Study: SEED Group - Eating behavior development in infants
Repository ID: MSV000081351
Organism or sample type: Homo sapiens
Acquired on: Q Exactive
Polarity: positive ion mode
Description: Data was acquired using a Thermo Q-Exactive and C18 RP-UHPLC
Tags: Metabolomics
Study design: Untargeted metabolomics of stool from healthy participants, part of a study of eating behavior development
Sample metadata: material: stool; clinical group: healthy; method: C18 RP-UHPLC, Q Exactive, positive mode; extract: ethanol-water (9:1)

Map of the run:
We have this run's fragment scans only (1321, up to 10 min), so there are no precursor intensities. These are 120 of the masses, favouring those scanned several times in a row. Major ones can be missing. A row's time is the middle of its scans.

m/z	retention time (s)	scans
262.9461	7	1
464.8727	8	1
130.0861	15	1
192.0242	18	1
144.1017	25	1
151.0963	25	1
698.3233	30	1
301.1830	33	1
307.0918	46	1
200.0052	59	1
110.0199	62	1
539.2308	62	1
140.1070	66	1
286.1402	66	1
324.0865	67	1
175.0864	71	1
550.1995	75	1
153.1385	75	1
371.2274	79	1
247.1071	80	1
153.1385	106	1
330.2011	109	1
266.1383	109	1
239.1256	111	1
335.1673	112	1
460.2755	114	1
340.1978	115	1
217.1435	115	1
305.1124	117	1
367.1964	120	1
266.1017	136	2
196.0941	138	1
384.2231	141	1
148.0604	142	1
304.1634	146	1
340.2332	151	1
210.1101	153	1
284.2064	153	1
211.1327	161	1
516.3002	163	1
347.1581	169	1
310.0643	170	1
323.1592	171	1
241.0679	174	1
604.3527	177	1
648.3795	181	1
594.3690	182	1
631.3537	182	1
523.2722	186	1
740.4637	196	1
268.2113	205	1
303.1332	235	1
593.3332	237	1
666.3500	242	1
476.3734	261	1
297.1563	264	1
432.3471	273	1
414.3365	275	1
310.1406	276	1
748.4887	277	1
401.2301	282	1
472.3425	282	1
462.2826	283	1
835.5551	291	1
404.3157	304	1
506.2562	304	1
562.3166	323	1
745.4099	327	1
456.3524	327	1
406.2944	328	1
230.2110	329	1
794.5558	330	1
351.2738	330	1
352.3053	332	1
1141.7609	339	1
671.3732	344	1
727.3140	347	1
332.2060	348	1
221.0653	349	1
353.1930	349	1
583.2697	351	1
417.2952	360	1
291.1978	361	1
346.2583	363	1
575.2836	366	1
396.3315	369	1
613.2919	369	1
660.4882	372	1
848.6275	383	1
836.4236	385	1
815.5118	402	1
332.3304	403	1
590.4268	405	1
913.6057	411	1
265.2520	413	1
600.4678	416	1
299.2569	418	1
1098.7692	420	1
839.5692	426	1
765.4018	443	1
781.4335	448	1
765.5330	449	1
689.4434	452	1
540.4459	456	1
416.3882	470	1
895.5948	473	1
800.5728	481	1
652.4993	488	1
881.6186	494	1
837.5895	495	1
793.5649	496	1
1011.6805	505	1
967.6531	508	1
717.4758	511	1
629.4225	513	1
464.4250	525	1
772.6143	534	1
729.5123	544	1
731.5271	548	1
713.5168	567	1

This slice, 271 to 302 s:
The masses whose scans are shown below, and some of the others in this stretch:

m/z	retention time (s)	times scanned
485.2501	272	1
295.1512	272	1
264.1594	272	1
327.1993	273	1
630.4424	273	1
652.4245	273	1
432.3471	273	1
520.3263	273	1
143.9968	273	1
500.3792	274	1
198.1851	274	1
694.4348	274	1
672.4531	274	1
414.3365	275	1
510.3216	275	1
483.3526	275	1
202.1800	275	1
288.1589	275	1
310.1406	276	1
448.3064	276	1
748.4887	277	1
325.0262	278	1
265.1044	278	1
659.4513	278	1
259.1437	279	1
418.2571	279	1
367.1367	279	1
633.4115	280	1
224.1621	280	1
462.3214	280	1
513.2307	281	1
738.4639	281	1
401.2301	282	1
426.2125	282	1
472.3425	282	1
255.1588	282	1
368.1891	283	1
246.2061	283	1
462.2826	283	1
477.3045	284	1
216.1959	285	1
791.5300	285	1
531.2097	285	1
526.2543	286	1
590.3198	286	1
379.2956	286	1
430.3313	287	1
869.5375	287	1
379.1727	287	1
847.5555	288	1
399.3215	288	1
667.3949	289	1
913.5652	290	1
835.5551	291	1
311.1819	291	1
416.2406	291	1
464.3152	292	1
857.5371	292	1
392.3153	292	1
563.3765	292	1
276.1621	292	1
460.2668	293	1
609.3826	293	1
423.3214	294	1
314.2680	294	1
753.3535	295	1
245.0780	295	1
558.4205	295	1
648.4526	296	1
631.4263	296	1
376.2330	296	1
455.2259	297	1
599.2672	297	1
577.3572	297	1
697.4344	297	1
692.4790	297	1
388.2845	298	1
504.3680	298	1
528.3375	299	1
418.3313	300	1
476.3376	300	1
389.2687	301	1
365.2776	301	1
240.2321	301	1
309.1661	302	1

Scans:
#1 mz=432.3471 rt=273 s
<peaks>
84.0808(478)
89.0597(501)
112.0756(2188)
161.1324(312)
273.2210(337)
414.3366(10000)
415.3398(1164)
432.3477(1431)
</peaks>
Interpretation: [M+H]+ of C27H45NO3; a weak lead is CC1CNC2C(C)C3C(CC4C5CCC6CC(O)CCC6(C)C5CCC43C)OC2(O)C1 or something close to it. Estimated probability 0.51. Class: Steroids and steroid derivatives.
Peak formulas, by exact mass:
m/z 84.0808 C5H10N+
m/z 112.0756 C6H10NO+
m/z 414.3366 C27H44NO2+ loss of H2O
m/z 432.3477 C27H46NO3+ precursor
Chance of each structure for C27H45NO3 [M+H]+:
CC1CNC2C(C)C3C(CC4C5CCC6CC(O)CCC6(C)C5CCC43C)OC2(O)C1 (0.35)
CC1CNC2(CC1O)OC1CC3C4CCC5CC(O)CCC5(C)C4CCC3(C)C1C2C (0.06)
Peimine, CC1CCC2N(C1)CC1C3CC4C(CC(O)C5CC(O)CCC54C)C3CCC1C2(C)O (0.03)
something else (0.56)

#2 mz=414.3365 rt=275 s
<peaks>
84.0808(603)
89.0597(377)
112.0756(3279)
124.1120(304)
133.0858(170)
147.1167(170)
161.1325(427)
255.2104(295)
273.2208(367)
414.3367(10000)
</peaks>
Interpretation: Appears at about the same time as scan 1, and together they fit one molecule, C27H45NO3, as [M+H]+ there and [M+H-H2O]+ here. So this ion is probably C27H44NO2+.
Peak formulas, by exact mass:
m/z 84.0808 C5H10N+
m/z 112.0756 C6H10NO+
m/z 124.1120 C8H14N+
m/z 147.1167 C11H15+
m/z 161.1325 C12H17+
m/z 255.2104 C19H27+
m/z 273.2208 C19H29O+
m/z 414.3367 C27H44NO2+ precursor

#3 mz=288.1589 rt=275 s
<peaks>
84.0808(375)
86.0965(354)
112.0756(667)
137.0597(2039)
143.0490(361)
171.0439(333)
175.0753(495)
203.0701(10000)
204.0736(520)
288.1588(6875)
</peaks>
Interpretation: Composition C17H22NO3+; not identified further. Estimated probability 1.00. Class: Phenols.
Peak formulas, by exact mass:
m/z 112.0756 C6H10NO+
m/z 137.0597 C8H9O2+
m/z 175.0753 C11H11O2+
m/z 203.0701 C12H11O3+ loss of C5H11N
m/z 288.1588 C17H22NO3+ precursor

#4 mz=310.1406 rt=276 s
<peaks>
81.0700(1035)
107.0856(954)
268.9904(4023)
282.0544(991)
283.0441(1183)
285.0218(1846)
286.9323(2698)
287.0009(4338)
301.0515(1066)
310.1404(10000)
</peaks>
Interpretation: By mass alone: 107.0856 C8H11+, 81.0700 C6H9+.

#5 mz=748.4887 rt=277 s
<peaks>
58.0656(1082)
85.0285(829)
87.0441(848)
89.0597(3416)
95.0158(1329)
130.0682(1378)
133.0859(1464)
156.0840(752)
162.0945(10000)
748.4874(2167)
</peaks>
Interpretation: By mass alone: 89.0597 C4H9O2+, 87.0441 C4H7O2+, 85.0285 C4H5O2+, 58.0656 C3H8N+. Possible markers: 89.0597 (polyethylene glycol unit).

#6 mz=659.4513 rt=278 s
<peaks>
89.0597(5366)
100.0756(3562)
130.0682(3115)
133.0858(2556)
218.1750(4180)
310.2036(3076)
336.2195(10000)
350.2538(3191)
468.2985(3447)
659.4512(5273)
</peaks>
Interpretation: By mass alone: 89.0597 C4H9O2+. Possible markers: 89.0597 (polyethylene glycol unit).

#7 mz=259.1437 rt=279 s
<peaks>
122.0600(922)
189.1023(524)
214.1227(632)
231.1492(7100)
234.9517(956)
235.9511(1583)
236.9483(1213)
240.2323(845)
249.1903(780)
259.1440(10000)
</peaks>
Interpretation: Ranked ion formulas (unconfirmed): C15H19N2O2+, score 0.36. Mass differences fit CO to 231.1492. By mass alone: 122.0600 C7H8NO+.

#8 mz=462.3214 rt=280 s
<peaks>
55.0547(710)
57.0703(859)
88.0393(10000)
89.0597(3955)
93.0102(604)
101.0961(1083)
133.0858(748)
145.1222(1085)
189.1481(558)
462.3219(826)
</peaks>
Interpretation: Ion formula probably C27H44NO5+. Estimated probability 0.83.
Peak formulas, by exact mass:
m/z 55.0547 C4H7+
m/z 57.0703 C4H9+
m/z 88.0393 C3H6NO2+
m/z 101.0961 C6H13O+
m/z 145.1222 C8H17O2+
m/z 189.1481 C10H21O3+
m/z 462.3219 C27H44NO5+ precursor

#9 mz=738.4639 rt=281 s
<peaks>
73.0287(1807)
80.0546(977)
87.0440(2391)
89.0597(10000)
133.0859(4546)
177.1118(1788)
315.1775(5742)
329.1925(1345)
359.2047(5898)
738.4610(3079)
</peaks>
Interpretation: By mass alone: 89.0597 C4H9O2+, 87.0440 C4H7O2+, 73.0287 C3H5O2+. Possible markers: 89.0597 (polyethylene glycol unit).

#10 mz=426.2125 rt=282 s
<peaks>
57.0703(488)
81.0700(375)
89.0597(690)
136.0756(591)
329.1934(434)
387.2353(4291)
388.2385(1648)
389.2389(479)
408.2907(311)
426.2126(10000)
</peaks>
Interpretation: By mass alone: 89.0597 C4H9O2+, 81.0700 C6H9+, 57.0703 C4H9+. Possible markers: 89.0597 (polyethylene glycol unit).

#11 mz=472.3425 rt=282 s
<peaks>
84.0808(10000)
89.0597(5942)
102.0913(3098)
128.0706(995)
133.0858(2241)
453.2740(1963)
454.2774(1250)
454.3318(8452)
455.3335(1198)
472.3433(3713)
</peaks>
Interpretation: Composition C29H46NO4+; not identified further. Estimated probability 0.97.
Peak formulas, by exact mass:
m/z 84.0808 C5H10N+
m/z 102.0913 C5H12NO+
m/z 128.0706 C6H10NO2+
m/z 454.3318 C29H44NO3+ loss of H2O
m/z 472.3433 C29H46NO4+ precursor

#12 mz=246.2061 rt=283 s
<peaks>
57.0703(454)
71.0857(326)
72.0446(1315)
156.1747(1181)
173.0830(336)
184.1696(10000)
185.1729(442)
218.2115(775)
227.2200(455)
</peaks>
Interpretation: C13H28NO3+; most likely C13H27NO3 as [M+H]+. No structure assigned. Estimated probability 0.97.
Peak formulas, by exact mass:
m/z 57.0703 C4H9+
m/z 72.0446 C3H6NO+
m/z 156.1747 C10H22N+ loss of C3H6O3
m/z 184.1696 C11H22NO+ loss of C2H6O2
m/z 218.2115 C12H28NO2+ loss of CO
Chance of each structure for C13H27NO3 [M+H]+:
CCCCCCCCN(C=O)CCOCCO (in silico) (0.14)
N-[2-(2-hydroxyethoxy)ethyl]nonanamide, CCCCCCCCC(=O)NCCOCCO (0.08)
something else (0.78)

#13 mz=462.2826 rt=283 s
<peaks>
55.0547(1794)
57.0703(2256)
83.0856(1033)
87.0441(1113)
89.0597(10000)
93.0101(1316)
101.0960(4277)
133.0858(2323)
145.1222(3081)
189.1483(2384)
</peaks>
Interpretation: By mass alone: 145.1222 C8H17O2+, 101.0960 C6H13O+, 89.0597 C4H9O2+, 87.0441 C4H7O2+, 83.0856 C6H11+, 57.0703 C4H9+, 55.0547 C4H7+. Possible markers: 89.0597 (polyethylene glycol unit).

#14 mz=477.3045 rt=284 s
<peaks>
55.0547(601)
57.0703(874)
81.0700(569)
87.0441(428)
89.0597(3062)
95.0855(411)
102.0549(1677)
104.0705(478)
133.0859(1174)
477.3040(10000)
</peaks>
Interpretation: By mass alone: 104.0705 C4H10NO2+, 102.0549 C4H8NO2+, 95.0855 C7H11+, 89.0597 C4H9O2+, 87.0441 C4H7O2+, 81.0700 C6H9+, 57.0703 C4H9+, 55.0547 C4H7+. Possible markers: 89.0597 (polyethylene glycol unit).

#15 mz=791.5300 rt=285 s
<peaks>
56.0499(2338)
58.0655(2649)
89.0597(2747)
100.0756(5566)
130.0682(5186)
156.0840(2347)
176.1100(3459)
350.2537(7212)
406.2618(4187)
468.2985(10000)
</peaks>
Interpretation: By mass alone: 89.0597 C4H9O2+, 58.0655 C3H8N+, 56.0499 C3H6N+. Possible markers: 89.0597 (polyethylene glycol unit).

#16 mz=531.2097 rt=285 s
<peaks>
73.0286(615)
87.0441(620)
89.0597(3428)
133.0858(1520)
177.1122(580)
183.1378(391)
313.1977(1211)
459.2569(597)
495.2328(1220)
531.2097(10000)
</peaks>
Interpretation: Mass differences fit HCl to 495.2328. By mass alone: 89.0597 C4H9O2+, 87.0441 C4H7O2+, 73.0286 C3H5O2+. Possible markers: 89.0597 (polyethylene glycol unit).

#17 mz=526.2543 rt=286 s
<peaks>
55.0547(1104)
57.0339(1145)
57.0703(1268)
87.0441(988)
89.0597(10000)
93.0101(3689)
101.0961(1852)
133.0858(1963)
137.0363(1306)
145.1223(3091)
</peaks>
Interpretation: By mass alone: 145.1223 C8H17O2+, 101.0961 C6H13O+, 89.0597 C4H9O2+, 87.0441 C4H7O2+, 57.0703 C4H9+, 57.0339 C3H5O+, 55.0547 C4H7+. Possible markers: 89.0597 (polyethylene glycol unit).

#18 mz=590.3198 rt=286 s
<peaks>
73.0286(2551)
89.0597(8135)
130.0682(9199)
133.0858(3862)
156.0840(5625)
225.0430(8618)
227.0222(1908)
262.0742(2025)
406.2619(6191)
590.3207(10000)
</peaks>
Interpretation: By mass alone: 89.0597 C4H9O2+, 73.0286 C3H5O2+. Possible markers: 89.0597 (polyethylene glycol unit).

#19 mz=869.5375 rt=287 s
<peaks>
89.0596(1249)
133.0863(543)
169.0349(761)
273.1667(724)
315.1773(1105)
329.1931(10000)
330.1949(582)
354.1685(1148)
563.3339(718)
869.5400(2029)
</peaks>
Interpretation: Ion formula probably C50H77O12+. This ion alone may not settle the call.

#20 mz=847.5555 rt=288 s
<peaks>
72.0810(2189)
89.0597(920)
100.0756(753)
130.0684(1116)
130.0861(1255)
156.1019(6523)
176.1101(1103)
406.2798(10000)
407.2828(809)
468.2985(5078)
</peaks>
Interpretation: By mass alone: 156.1019 C8H14NO2+, 89.0597 C4H9O2+, 72.0810 C4H10N+.

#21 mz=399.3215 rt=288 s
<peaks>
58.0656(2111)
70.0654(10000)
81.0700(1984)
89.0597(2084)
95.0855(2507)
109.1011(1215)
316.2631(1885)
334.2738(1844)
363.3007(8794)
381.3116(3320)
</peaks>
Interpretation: C22H43N2O4+; most likely C22H42N2O4 as [M+H]+. No structure assigned. Estimated probability 0.92.
Peak formulas, by exact mass:
m/z 58.0656 C3H8N+
m/z 70.0654 C4H8N+
m/z 81.0700 C6H9+
m/z 95.0855 C7H11+
m/z 109.1011 C8H13+
m/z 316.2631 C21H34NO+
m/z 334.2738 C21H36NO2+
m/z 363.3007 C22H39N2O2+ loss of 2 H2O
m/z 381.3116 C22H41N2O3+ loss of H2O

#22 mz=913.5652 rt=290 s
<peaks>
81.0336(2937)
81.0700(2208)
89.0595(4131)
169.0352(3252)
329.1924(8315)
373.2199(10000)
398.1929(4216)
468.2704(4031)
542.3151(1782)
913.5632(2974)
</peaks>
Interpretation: By mass alone: 89.0595 C4H9O2+, 81.0700 C6H9+, 81.0336 C5H5O+. Possible markers: 89.0595 (polyethylene glycol unit).

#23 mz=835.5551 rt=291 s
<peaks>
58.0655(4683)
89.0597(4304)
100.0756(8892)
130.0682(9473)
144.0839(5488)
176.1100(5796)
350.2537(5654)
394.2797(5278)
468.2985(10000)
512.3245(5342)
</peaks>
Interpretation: By mass alone: 89.0597 C4H9O2+, 58.0655 C3H8N+. Possible markers: 89.0597 (polyethylene glycol unit).

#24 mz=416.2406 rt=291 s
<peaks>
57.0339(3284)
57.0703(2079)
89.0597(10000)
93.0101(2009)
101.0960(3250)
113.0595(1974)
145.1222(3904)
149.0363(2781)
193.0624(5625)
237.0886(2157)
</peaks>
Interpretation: By mass alone: 89.0597 C4H9O2+, 57.0703 C4H9+, 57.0339 C3H5O+. Possible markers: 89.0597 (polyethylene glycol unit).

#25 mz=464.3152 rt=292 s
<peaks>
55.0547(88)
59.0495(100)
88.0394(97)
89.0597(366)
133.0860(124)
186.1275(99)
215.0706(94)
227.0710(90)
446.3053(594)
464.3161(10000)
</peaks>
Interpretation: C30H42NO3+; most likely C30H41NO3 as [M+H]+. No structure assigned. Estimated probability 0.73.
Peak formulas, by exact mass:
m/z 55.0547 C4H7+
m/z 59.0495 C3H7O+
m/z 88.0394 C3H6NO2+
m/z 186.1275 C13H16N+
m/z 215.0706 C13H11O3+
m/z 227.0710 C14H11O3+
m/z 446.3053 C30H40NO2+ loss of H2O
m/z 464.3161 C30H42NO3+ precursor
Chance of each structure for C30H41NO3 [M+H]+:
CC1C(=O)C(C#N)=CC2(C)C3=CC(=O)C4C5CC(C)(C)CCC5(CO)CCC4(C)C3(C)CCC12 (0.21)
CC1CCC2(O)CCC3(C)C(C(=O)C=C4C5(C)C=C(C#N)C(=O)C(C)(C)C5CCC43C)C2C1C (0.10)
CC1(C)CCC2(CO)CCC3C(C(=O)C=C4C5(C)C=C(C#N)C(=O)C(C)(C)C5CCC43C)C2C1 (0.08)
something else (0.61)

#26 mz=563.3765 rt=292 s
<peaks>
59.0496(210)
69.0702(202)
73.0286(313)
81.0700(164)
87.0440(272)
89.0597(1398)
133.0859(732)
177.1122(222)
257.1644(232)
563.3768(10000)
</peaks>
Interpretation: [M+Na]+ of C27H56O10, probably PPG (9), CC(O)COC(C)COC(C)COC(C)COC(C)COC(C)COC(C)COC(C)COC(C)CO. Estimated probability 0.81. Class: Organooxygen compounds. This ion alone may not settle the call.
Peak formulas, by exact mass:
m/z 59.0496 C3H7O+
m/z 69.0702 C5H9+
m/z 73.0286 C3H5O2+
m/z 81.0700 C6H9+
m/z 87.0440 C4H7O2+
m/z 89.0597 C4H9O2+
m/z 177.1122 C8H17O4+
m/z 563.3768 C27H56NaO10+ precursor

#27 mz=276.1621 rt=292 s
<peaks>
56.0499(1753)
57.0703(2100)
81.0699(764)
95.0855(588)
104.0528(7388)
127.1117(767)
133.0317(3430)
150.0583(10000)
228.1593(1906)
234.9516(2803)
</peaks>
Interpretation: [M+H]+, C13H25NO3S, CCCCCCCC(=O)NC(CCSC)C(=O)O, Met-C8:0 [level 2].
Peak formulas, by exact mass:
m/z 56.0499 C3H6N+
m/z 57.0703 C4H9+
m/z 104.0528 C4H10NS+
m/z 127.1117 C8H15O+
m/z 133.0317 C5H9O2S+
m/z 150.0583 C5H12NO2S+
m/z 228.1593 C12H22NO3+ loss of CH4S

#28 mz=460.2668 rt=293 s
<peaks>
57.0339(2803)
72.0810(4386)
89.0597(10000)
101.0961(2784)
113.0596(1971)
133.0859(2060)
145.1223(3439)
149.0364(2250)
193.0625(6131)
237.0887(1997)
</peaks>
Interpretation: By mass alone: 145.1223 C8H17O2+, 113.0596 C6H9O2+, 101.0961 C6H13O+, 89.0597 C4H9O2+, 72.0810 C4H10N+, 57.0339 C3H5O+. Possible markers: 89.0597 (polyethylene glycol unit).

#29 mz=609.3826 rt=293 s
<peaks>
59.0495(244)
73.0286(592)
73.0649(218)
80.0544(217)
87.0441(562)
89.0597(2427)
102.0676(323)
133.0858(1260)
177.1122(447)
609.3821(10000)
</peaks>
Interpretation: Ion formula probably C28H58NaO12+. This ion alone may not settle the call. Estimated probability 0.59.
Peak formulas, by exact mass:
m/z 59.0495 C3H7O+
m/z 73.0286 C3H5O2+
m/z 73.0649 C4H9O+
m/z 87.0441 C4H7O2+
m/z 89.0597 C4H9O2+
m/z 177.1122 C8H17O4+
m/z 609.3821 C28H58NaO12+ precursor

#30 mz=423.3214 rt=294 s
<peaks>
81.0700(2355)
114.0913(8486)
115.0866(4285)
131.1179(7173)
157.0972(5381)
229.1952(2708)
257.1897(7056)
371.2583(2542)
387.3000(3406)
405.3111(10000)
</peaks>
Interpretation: C24H43N2O4+; most likely C24H42N2O4 as [M+H]+. No structure assigned. Estimated probability 0.88.
Peak formulas, by exact mass:
m/z 81.0700 C6H9+
m/z 114.0913 C6H12NO+
m/z 115.0866 C5H11N2O+
m/z 131.1179 C6H15N2O+
m/z 157.0972 C7H13N2O2+
m/z 229.1952 C17H25+
m/z 387.3000 C24H39N2O2+ loss of 2 H2O
m/z 405.3111 C24H41N2O3+ loss of H2O

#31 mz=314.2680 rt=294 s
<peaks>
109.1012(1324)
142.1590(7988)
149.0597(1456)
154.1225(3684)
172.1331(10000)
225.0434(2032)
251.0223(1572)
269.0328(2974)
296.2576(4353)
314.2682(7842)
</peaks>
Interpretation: Composition C18H36NO3+; not identified further. Estimated probability 0.99.
Peak formulas, by exact mass:
m/z 109.1012 C8H13+
m/z 142.1590 C9H20N+
m/z 154.1225 C9H16NO+
m/z 172.1331 C9H18NO2+
m/z 296.2576 C18H34NO2+ loss of H2O
m/z 314.2682 C18H36NO3+ precursor

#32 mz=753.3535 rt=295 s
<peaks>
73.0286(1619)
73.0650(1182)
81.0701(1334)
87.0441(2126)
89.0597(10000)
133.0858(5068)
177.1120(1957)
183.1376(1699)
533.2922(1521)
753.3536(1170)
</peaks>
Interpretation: By mass alone: 89.0597 C4H9O2+, 87.0441 C4H7O2+, 81.0701 C6H9+, 73.0650 C4H9O+, 73.0286 C3H5O2+. Possible markers: 89.0597 (polyethylene glycol unit).

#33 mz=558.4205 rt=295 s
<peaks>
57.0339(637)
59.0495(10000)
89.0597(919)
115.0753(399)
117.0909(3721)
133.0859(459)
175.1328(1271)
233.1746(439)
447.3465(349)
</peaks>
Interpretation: Elutes with scan 26, and together they fit one molecule, C27H56O10, as [M+Na]+ there and [M+NH4]+ here. PPG (9), CC(O)COC(C)COC(C)COC(C)COC(C)COC(C)COC(C)COC(C)COC(C)CO; C27H56O10, [M+NH4]+. No standard was run. Estimated probability 0.96. Class: Organooxygen compounds.
Peak formulas, by exact mass:
m/z 57.0339 C3H5O+
m/z 59.0495 C3H7O+
m/z 89.0597 C4H9O2+
m/z 117.0909 C6H13O2+
m/z 175.1328 C9H19O3+
m/z 233.1746 C12H25O4+
Chance of each structure for C27H56O10 [M+NH4]+:
PPG (9), CC(O)COC(C)COC(C)COC(C)COC(C)COC(C)COC(C)COC(C)COC(C)CO (0.96)
something else (0.04)

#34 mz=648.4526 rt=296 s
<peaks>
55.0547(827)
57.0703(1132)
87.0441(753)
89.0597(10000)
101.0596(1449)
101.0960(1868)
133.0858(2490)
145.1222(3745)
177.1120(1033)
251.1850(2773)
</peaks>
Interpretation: Ion formula probably C30H66NO13+. Estimated probability 0.59.
Peak formulas, by exact mass:
m/z 55.0547 C4H7+
m/z 57.0703 C4H9+
m/z 87.0441 C4H7O2+
m/z 89.0597 C4H9O2+
m/z 101.0596 C5H9O2+
m/z 101.0960 C6H13O+
m/z 145.1222 C8H17O2+
m/z 177.1120 C8H17O4+
m/z 251.1850 C12H27O5+

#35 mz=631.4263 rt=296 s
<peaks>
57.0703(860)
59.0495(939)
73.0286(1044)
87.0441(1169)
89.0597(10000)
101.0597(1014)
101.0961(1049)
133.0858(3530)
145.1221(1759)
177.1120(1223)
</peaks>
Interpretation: Ranked ion formulas (unconfirmed): C30H63O13+, score 0.27. By mass alone: 101.0961 C6H13O+, 101.0597 C5H9O2+, 89.0597 C4H9O2+, 87.0441 C4H7O2+, 73.0286 C3H5O2+, 59.0495 C3H7O+, 57.0703 C4H9+. Possible markers: 89.0597 (polyethylene glycol unit).

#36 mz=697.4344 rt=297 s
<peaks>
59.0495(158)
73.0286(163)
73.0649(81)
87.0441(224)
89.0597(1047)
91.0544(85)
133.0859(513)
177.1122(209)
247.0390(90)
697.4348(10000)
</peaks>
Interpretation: C32H66NaO14+; most likely C32H66O14 as [M+Na]+. No structure assigned. This ion alone may not settle the call. Estimated probability 0.71.
Peak formulas, by exact mass:
m/z 59.0495 C3H7O+
m/z 73.0286 C3H5O2+
m/z 73.0649 C4H9O+
m/z 87.0441 C4H7O2+
m/z 89.0597 C4H9O2+
m/z 91.0544 C7H7+
m/z 177.1122 C8H17O4+
m/z 697.4348 C32H66NaO14+ precursor

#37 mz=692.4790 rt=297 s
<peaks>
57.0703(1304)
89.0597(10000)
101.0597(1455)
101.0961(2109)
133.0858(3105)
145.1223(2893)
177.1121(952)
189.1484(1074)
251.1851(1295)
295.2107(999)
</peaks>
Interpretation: Elutes with scan 36, and together they fit one molecule, C32H66O14, as [M+Na]+ there and [M+NH4]+ here. The ion is then C32H70NO14+.
Peak formulas, by exact mass:
m/z 57.0703 C4H9+
m/z 89.0597 C4H9O2+
m/z 101.0597 C5H9O2+
m/z 101.0961 C6H13O+
m/z 145.1223 C8H17O2+
m/z 177.1121 C8H17O4+
m/z 189.1484 C10H21O3+
m/z 251.1851 C12H27O5+
m/z 295.2107 C14H31O6+

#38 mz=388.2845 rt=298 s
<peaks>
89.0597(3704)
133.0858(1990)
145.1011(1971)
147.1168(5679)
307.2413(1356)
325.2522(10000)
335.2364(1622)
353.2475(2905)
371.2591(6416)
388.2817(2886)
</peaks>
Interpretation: Composition C24H38NO3+; not identified further. Estimated probability 1.00. Class: Steroids and steroid derivatives.
Peak formulas, by exact mass:
m/z 145.1011 C11H13+
m/z 147.1168 C11H15+
m/z 307.2413 C23H31+
m/z 325.2522 C23H33O+ loss of CH5NO2
m/z 335.2364 C24H31O+ loss of 2 H2O + NH3
m/z 353.2475 C24H33O2+ loss of H2O + NH3
m/z 371.2591 C24H35O3+ loss of NH3
m/z 388.2817 C24H38NO3+ precursor

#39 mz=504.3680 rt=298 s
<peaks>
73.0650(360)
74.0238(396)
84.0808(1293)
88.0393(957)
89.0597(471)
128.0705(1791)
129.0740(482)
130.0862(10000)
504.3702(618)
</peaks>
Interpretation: Composition C30H50NO5+; not identified further. Estimated probability 0.95.
Peak formulas, by exact mass:
m/z 84.0808 C5H10N+
m/z 88.0393 C3H6NO2+
m/z 128.0705 C6H10NO2+
m/z 130.0862 C6H12NO2+
m/z 504.3702 C30H50NO5+ precursor

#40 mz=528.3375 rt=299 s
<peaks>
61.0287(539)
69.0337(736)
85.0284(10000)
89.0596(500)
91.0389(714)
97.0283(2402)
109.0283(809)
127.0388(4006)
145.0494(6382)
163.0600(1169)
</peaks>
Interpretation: [M+NH4]+ of C24H46O11; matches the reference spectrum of CCCCCCCCCCCCOC1OC(CO)C(OC2OC(CO)C(O)C(O)C2O)C(O)C1O. Branching and double-bond position are not determined by this spectrum. Compound class: Lipids and lipid-like molecules / Fatty Acyls.
Peak formulas, by exact mass:
m/z 61.0287 C2H5O2+
m/z 69.0337 C4H5O+
m/z 85.0284 C4H5O2+
m/z 91.0389 C3H7O3+
m/z 97.0283 C5H5O2+
m/z 109.0283 C6H5O2+
m/z 127.0388 C6H7O3+
m/z 145.0494 C6H9O4+
m/z 163.0600 C6H11O5+

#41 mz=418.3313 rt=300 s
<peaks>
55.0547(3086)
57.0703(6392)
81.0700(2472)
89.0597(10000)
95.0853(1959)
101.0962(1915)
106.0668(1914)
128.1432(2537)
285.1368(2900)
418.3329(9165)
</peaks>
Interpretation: Ion formula probably C26H44NO3+. Estimated probability 0.83.
Peak formulas, by exact mass:
m/z 55.0547 C4H7+
m/z 57.0703 C4H9+
m/z 81.0700 C6H9+
m/z 95.0853 C7H11+
m/z 101.0962 C6H13O+
m/z 128.1432 C8H18N+
m/z 418.3329 C26H44NO3+ precursor

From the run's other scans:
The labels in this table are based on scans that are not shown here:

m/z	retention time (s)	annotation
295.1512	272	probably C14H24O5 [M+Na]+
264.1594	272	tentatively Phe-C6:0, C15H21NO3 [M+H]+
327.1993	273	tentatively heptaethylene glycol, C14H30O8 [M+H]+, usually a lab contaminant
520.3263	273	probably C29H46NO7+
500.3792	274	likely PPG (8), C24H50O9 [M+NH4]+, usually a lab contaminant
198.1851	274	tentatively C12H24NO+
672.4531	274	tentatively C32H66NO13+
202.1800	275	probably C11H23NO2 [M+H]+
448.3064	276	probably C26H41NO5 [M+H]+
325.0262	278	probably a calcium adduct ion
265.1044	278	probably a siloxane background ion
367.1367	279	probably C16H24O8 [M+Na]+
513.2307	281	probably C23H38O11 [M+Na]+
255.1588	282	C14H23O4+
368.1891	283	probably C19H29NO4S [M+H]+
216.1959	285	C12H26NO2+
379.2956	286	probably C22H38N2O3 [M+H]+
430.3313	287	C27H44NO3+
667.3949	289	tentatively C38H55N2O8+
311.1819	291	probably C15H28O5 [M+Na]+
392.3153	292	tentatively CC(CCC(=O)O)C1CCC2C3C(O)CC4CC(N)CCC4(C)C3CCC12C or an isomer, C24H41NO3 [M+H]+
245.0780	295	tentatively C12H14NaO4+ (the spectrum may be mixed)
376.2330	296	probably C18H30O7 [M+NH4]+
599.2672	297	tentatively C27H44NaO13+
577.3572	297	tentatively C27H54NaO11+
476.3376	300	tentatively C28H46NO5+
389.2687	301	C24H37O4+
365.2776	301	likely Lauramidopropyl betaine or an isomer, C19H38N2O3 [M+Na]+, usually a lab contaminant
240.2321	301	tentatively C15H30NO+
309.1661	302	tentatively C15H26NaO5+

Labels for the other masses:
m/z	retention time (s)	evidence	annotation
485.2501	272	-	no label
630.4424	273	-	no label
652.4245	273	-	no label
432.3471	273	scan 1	tentatively CC1CNC2C(C)C3C(CC4C5CCC6CC(O)CCC6(C)C5CCC43C)OC2(O)C1 or an isomer, C27H45NO3 [M+H]+
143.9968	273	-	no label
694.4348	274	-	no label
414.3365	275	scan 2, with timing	probably [M+H-H2O]+ of the molecule that gives 432.3471 (C27H45NO3)
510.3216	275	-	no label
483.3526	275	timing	probably [M+H]+ of the molecule that gives 500.3792 (likely PPG (8)), usually a lab contaminant
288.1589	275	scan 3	C17H22NO3+
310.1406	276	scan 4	no label
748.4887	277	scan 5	no label
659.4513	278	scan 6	no label
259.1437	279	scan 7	no label
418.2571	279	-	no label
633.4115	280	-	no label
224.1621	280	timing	probably [M+Na]+ of the molecule that gives 202.1800 (C11H23NO2)
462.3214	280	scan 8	tentatively C27H44NO5+
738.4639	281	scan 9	no label
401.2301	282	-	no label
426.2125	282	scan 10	no label
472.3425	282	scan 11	C29H46NO4+
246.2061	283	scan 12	probably C13H27NO3 [M+H]+
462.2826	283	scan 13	no label
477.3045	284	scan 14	no label
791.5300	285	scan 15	no label
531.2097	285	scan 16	no label
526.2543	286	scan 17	no label
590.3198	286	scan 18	no label
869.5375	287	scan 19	tentatively C50H77O12+
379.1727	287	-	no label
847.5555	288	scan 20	no label
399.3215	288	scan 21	probably C22H42N2O4 [M+H]+
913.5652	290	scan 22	no label
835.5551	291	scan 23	no label
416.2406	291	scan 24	no label
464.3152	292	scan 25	probably C30H41NO3 [M+H]+
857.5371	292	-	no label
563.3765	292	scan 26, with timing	probably [M+Na]+ of the molecule that gives 558.4205 (PPG (9)), usually a lab contaminant
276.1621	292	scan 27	putatively Met-C8:0, C13H25NO3S [M+H]+
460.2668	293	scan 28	no label
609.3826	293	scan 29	tentatively C28H58NaO12+
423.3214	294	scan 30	probably C24H42N2O4 [M+H]+
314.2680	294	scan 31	C18H36NO3+
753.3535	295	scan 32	no label
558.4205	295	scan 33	PPG (9), C27H56O10 [M+NH4]+, usually a lab contaminant
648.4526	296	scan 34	tentatively C30H66NO13+
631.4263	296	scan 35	no label
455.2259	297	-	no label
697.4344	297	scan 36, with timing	probably [M+Na]+ of the molecule that gives 692.4790 (C32H66O14)
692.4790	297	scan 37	probably C32H66O14 [M+NH4]+
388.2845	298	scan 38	C24H38NO3+
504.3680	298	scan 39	C30H50NO5+
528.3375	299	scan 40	putatively CCCCCCCCCCCCOC1OC(CO)C(OC2OC(CO)C(O)C(O)C2O)C(O)C1O or an isomer, C24H46O11 [M+NH4]+, usually a lab contaminant
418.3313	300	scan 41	tentatively C26H44NO3+

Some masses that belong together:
- At 273 s, 2 masses probably come from one molecule, tentatively CC1CNC2C(C)C3C(CC4C5CCC6CC(O)CCC6(C)C5CCC43C)OC2(O)C1 or an isomer (C27H45NO3): 432.3471 [M+H]+ and 414.3365 [M+H-H2O]+.
- At 274 s, 2 masses probably come from one molecule, likely PPG (8) (C24H50O9), usually a lab contaminant: 500.3792 [M+NH4]+ and 483.3526 [M+H]+.
- At 275 s, 2 masses probably come from one molecule, C11H23NO2: 202.1800 [M+H]+ and 224.1621 [M+Na]+.
- At 295 s, 2 masses probably come from one molecule, PPG (9) (C27H56O10), usually a lab contaminant: 558.4205 [M+NH4]+ and 563.3765 [M+Na]+.
- At 297 s, 2 masses probably come from one molecule, C32H66O14: 692.4790 [M+NH4]+ and 697.4344 [M+Na]+.